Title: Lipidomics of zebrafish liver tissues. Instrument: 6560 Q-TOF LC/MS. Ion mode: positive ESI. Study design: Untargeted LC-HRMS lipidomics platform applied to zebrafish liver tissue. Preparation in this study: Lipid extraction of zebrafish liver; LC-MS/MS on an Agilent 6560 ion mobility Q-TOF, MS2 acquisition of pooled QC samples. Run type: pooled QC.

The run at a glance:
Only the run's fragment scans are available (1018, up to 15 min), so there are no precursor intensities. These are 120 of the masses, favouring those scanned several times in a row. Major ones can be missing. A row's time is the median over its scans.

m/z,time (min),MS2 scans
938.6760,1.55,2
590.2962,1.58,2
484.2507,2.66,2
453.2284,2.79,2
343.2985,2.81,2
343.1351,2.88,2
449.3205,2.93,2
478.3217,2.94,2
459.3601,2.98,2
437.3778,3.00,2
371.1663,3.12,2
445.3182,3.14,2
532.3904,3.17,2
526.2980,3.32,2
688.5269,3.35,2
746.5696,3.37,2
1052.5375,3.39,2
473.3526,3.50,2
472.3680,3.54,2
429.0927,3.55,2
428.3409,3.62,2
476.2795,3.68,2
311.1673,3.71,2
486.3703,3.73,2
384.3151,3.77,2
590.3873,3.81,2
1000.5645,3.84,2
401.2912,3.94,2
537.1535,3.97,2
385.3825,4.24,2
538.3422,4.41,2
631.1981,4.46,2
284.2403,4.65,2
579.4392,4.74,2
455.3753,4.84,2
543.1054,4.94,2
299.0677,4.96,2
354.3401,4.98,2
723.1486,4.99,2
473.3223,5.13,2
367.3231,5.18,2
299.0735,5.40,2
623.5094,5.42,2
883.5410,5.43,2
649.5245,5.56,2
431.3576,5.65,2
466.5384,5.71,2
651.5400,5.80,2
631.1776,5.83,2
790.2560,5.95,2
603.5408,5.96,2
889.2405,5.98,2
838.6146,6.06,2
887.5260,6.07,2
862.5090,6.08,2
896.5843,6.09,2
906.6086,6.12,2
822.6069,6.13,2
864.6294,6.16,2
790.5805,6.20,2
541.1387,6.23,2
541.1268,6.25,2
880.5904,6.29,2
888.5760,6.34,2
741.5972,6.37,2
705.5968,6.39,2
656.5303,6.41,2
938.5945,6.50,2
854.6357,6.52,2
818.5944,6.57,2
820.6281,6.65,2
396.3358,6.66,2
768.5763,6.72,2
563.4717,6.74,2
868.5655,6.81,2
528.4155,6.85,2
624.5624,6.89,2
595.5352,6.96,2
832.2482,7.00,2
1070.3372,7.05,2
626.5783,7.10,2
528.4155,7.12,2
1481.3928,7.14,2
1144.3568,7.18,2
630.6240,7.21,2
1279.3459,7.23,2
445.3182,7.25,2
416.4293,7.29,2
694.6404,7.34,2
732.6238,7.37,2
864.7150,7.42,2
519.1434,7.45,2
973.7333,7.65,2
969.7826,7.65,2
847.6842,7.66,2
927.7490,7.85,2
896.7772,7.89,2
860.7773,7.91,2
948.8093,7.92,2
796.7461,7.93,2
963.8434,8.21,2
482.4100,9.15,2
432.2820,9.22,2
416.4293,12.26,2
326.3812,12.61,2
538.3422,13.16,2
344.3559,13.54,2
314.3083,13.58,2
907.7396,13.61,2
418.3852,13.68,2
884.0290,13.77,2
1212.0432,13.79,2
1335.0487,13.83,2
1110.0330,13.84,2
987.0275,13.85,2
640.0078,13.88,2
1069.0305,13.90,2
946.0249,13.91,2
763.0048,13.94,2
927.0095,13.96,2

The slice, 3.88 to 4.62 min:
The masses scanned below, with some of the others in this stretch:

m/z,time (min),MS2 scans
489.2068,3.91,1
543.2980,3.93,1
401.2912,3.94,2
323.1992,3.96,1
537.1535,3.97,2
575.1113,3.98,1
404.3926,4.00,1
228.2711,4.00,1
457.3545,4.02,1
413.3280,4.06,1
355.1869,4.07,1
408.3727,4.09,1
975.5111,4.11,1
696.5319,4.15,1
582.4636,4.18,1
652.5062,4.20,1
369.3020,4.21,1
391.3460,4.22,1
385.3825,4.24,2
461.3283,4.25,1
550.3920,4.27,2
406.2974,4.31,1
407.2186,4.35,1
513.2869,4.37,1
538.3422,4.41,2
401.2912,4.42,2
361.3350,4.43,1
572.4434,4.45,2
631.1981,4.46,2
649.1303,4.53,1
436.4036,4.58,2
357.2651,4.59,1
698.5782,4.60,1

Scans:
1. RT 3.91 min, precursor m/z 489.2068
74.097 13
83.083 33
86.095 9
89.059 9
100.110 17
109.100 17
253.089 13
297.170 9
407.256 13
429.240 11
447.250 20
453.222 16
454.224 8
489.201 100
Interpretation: Fragments with one fitting formula: 89.059 C4H9O2+, 74.097 C4H12N+. Commonly read as 89.059 (polyethylene glycol unit), though other structures fit.

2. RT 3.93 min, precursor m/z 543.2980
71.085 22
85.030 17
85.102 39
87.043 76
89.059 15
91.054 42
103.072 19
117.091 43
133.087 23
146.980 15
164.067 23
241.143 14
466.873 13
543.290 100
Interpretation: Fragments with one fitting formula: 91.054 C7H7+, 89.059 C4H9O2+, 87.043 C4H7O2+, 85.102 C6H13+, 71.085 C5H11+. Commonly read as 91.054 (benzyl or tropylium), 89.059 (polyethylene glycol unit), though other structures fit.

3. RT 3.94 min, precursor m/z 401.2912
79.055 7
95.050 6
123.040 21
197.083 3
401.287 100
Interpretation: Best ion formula, uncertain: C20H42NaO6+. Another ion of the same compound would help confirm this.

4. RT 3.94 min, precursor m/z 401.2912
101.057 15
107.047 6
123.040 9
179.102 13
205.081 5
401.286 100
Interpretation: Best ion formula, uncertain: C20H42NaO6+. Another ion of the same compound would help confirm this.

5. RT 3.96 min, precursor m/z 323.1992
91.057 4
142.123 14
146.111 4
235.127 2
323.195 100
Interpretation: Best ion formula, uncertain: C17H27N2O4+.
Peak formulas, by exact mass:
  142.123 = C8H16NO+
  323.195 = C17H27N2O4+ (precursor)

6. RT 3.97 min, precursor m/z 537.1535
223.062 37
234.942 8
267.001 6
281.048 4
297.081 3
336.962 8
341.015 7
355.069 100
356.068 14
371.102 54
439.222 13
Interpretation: Reads as siloxane background ion.

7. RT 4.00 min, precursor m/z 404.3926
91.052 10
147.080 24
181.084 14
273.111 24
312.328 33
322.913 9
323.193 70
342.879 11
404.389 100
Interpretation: Best ion formula, uncertain: C27H50NO+.

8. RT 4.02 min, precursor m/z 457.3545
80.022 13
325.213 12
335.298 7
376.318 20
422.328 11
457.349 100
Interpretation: Ion formula C24H50NaO6+; adduct and structure open. Another ion of the same compound would help confirm this.

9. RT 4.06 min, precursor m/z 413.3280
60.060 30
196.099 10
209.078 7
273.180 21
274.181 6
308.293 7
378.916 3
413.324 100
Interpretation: Best ion formula, uncertain: C22H46NaO5+. Another ion of the same compound would help confirm this.

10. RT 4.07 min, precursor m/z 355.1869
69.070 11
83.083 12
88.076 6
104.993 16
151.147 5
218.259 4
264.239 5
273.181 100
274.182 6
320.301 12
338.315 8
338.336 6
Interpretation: Fragments with one fitting formula: 88.076 C4H10NO+, 69.070 C5H9+.

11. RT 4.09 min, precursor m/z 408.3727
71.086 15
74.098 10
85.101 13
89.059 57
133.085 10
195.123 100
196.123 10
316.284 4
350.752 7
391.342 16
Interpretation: Tentatively 2-[2-[2-(2-tetradecoxyethoxy)ethoxy]ethoxy]ethanol, CCCCCCCCCCCCCCOCCOCCOCCOCCO or a related isomer (C22H46O5, [M+NH4]+). Class: Organooxygen compounds. A better scan would help confirm this.
Peak formulas, by exact mass:
  71.086 = C5H11+
  85.101 = C6H13+
  195.123 = C8H19O5+
  391.342 = C22H47O5+

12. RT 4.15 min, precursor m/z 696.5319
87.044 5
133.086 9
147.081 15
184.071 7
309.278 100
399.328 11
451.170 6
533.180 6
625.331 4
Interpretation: Tentatively CCCCCCCCC=CCCCCCCCC(=O)OCCOCCOCCOCCOCCOCCOCCOCCOCCO or a related isomer (C36H70O11, [M+NH4]+).
Peak formulas, by exact mass:
  87.044 = C4H7O2+
  133.086 = C6H13O3+
  147.081 = C10H11O+
  309.278 = C20H37O2+

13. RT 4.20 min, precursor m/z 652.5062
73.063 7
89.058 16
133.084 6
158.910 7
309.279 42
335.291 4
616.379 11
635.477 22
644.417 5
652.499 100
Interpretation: Ion formula C34H70NO10+; adduct and structure open. A better scan would help confirm this.

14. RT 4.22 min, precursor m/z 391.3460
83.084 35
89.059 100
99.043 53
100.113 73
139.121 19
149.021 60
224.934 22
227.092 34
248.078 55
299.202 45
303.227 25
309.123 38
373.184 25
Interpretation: Best ion formula, uncertain: C22H47O5+. A better scan would help confirm this.

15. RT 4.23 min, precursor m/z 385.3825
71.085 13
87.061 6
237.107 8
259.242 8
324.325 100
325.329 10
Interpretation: Tentatively N,N-dimethyl-3-(octadecanoylamino)propan-1-amine oxide, CCCCCCCCCCCCCCCCCC(=O)NCCC[N+](C)(C)[O-] or a related isomer (C23H48N2O2, [M+H]+). Class: Fatty Acyls.
Peak formulas, by exact mass:
  71.085 = C5H11+
  324.325 = C21H42NO+

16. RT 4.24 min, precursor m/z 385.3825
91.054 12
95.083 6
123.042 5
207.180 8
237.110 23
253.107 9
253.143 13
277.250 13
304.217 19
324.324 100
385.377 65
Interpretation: Best ion formula, uncertain: C23H49N2O2+. A better scan would help confirm this.
Candidates for C23H48N2O2 [M+H]+, with the chance of each:
  CC(C)CCCCCCCCCCCCCCC(=O)NCCC[N+](C)(C)[O-], p=0.17
  N,N-dimethyl-3-(octadecanoylamino)propan-1-amine oxide, CCCCCCCCCCCCCCCCCC(=O)NCCC[N+](C)(C)[O-], p=0.05
  N-[3-(2-hydroxyethylamino)propyl]octadecanamide, CCCCCCCCCCCCCCCCCC(=O)NCCCNCCO, p=0.03
  N-[2-(2-hydroxyethylamino)ethyl]nonadecanamide, CCCCCCCCCCCCCCCCCCC(=O)NCCNCCO, p=0.03
  not listed, p=0.72
Peak formulas, by exact mass:
  91.054 = C7H7+
  324.324 = C21H42NO+
  385.377 = C23H49N2O2+ (precursor)

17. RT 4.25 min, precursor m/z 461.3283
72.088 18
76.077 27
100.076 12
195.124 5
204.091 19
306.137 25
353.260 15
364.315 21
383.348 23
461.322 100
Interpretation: Best ion formula, uncertain: C26H46NaO5+. Another ion of the same compound would help confirm this.

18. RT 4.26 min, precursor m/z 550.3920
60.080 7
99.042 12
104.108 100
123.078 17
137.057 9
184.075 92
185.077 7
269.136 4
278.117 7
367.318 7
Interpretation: Tentatively the lipid LPC 20:1 (C28H56NO7P, [M+H]+).
Peak formulas, by exact mass:
  60.080 = C3H10N+
  104.108 = C5H14NO+
  184.075 = C12H10NO+
  367.318 = C23H43O3+

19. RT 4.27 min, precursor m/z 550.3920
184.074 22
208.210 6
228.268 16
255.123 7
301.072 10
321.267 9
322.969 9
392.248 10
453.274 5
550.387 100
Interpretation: C28H57NO7P+; most likely C28H56NO7P as [M+H]+. No structure assigned.

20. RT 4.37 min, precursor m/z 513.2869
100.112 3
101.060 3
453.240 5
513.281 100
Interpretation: Best ion formula, uncertain: C29H38N4NaO3+.
Peak formulas, by exact mass:
  100.112 = C6H14N+
  101.060 = C5H9O2+
  513.281 = C29H38N4NaO3+ (precursor)

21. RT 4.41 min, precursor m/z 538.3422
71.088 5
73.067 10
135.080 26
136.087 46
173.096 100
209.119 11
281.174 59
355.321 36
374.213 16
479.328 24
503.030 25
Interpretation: Best ion formula, uncertain: C29H48NO8+.
Peak formulas, by exact mass:
  135.080 = C9H11O+
  173.096 = C12H13O+
  209.119 = C15H15N+•
  281.174 = C16H25O4+
  355.321 = C22H43O3+

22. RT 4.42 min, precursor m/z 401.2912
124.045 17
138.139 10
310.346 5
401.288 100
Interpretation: Best ion formula, uncertain: C20H42NaO6+. Another ion of the same compound would help confirm this.

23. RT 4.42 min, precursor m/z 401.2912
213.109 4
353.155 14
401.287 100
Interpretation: Best ion formula, uncertain: C20H42NaO6+. Another ion of the same compound would help confirm this.

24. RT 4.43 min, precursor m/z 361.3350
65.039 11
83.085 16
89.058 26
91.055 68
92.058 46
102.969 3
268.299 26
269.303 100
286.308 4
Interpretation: Best ion formula, uncertain: C21H45O4+. A better scan would help confirm this.

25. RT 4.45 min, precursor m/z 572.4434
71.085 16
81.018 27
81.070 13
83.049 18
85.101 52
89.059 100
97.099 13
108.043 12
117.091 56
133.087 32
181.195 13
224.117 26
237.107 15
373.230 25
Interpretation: Tentatively CCCCCCCCCCOCCOCCOCCOCCOCCOCCOCCOCCOCCO or a related isomer (C28H58O10, [M+NH4]+). Class: Organooxygen compounds.
Peak formulas, by exact mass:
  71.085 = C5H11+
  81.070 = C6H9+
  83.049 = C5H7O+
  85.101 = C6H13+
  89.059 = C4H9O2+
  117.091 = C6H13O2+
  181.195 = C13H25+

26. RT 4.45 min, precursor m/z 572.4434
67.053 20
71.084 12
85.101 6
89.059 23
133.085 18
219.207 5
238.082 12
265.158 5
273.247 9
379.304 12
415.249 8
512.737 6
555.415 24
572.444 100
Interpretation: Fragments with one fitting formula: 89.059 C4H9O2+, 85.101 C6H13+, 67.053 C5H7+. Commonly read as 89.059 (polyethylene glycol unit), though other structures fit.

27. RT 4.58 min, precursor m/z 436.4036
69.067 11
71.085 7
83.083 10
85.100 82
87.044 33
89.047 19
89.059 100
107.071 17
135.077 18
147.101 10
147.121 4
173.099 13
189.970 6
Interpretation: C24H54NO5+; most likely C24H50O5 as [M+NH4]+. No structure assigned.
Candidates for C24H50O5 [M+NH4]+, with the chance of each:
  2-[2-[2-(2-hexadecoxyethoxy)ethoxy]ethoxy]ethanol, CCCCCCCCCCCCCCCCOCCOCCOCCOCCO, p=0.46
  not listed, p=0.54
Peak formulas, by exact mass:
  71.085 = C5H11+
  87.044 = C4H7O2+
  147.101 = C7H15O3+

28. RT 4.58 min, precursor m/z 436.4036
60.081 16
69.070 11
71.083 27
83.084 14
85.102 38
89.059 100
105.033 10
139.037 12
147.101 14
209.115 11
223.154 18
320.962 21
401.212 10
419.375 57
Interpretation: C24H54NO5+; most likely C24H50O5 as [M+NH4]+. No structure assigned.
Candidates for C24H50O5 [M+NH4]+, with the chance of each:
  2-[2-[2-(2-hexadecoxyethoxy)ethoxy]ethoxy]ethanol, CCCCCCCCCCCCCCCCOCCOCCOCCOCCO, p=0.46
  not listed, p=0.54
Peak formulas, by exact mass:
  69.070 = C5H9+
  83.084 = C6H11+
  85.102 = C6H13+
  147.101 = C7H15O3+
  223.154 = C10H23O5+
  419.375 = C24H51O5+

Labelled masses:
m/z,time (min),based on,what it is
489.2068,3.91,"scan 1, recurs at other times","unassigned (perhaps background, or a peak's tail)"
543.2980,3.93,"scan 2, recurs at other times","unassigned (perhaps background, or a peak's tail)"
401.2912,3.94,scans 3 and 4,tentatively C20H42NaO6+
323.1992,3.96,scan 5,tentatively C17H27N2O4+
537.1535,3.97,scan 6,probably a siloxane background ion
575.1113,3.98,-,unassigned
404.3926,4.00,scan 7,tentatively C27H50NO+
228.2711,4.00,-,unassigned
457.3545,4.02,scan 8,probably C24H50NaO6+
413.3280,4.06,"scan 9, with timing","probably [M+Na]+ of the molecule that gives 408.3727 (C22H46O5), usually a lab contaminant"
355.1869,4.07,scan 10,unassigned
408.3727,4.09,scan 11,"tentatively 2-[2-[2-(2-tetradecoxyethoxy)ethoxy]ethoxy]ethanol or an isomer, C22H46O5 [M+NH4]+, usually a lab contaminant"
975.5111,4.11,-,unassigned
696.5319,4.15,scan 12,"tentatively CCCCCCCCC=CCCCCCCCC(=O)OCCOCCOCCOCCOCCOCCOCCOCCOCCO or an isomer, C36H70O11 [M+NH4]+, usually a lab contaminant"
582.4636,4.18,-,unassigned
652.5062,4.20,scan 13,probably C34H70NO10+
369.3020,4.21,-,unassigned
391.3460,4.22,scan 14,tentatively C22H47O5+
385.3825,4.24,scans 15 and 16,"tentatively N,N-dimethyl-3-(octadecanoylamino)propan-1-amine oxide or an isomer, C23H48N2O2 [M+H]+, usually a lab contaminant"
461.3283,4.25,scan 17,tentatively C26H46NaO5+
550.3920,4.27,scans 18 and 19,"tentatively LPC 20:1, C28H56NO7P [M+H]+"
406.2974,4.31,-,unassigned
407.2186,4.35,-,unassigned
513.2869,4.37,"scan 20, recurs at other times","tentatively C29H38N4NaO3+ (perhaps background, or a peak's tail)"
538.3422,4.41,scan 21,tentatively C29H48NO8+
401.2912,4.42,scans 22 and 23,tentatively C20H42NaO6+
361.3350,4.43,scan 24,tentatively C21H45O4+
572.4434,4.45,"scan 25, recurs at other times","tentatively CCCCCCCCCCOCCOCCOCCOCCOCCOCCOCCOCCOCCO or an isomer, C28H58O10 [M+NH4]+, usually a lab contaminant (perhaps background, or a peak's tail)"
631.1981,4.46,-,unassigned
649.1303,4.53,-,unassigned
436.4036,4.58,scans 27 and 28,probably C24H50O5 [M+NH4]+
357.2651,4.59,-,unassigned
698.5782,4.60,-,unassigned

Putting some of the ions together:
- At 4.09 min, 2 masses probably come from one molecule, tentatively 2-[2-[2-(2-tetradecoxyethoxy)ethoxy]ethoxy]ethanol or an isomer (C22H46O5), usually a lab contaminant: 408.3727 [M+NH4]+ and 413.3280 [M+Na]+.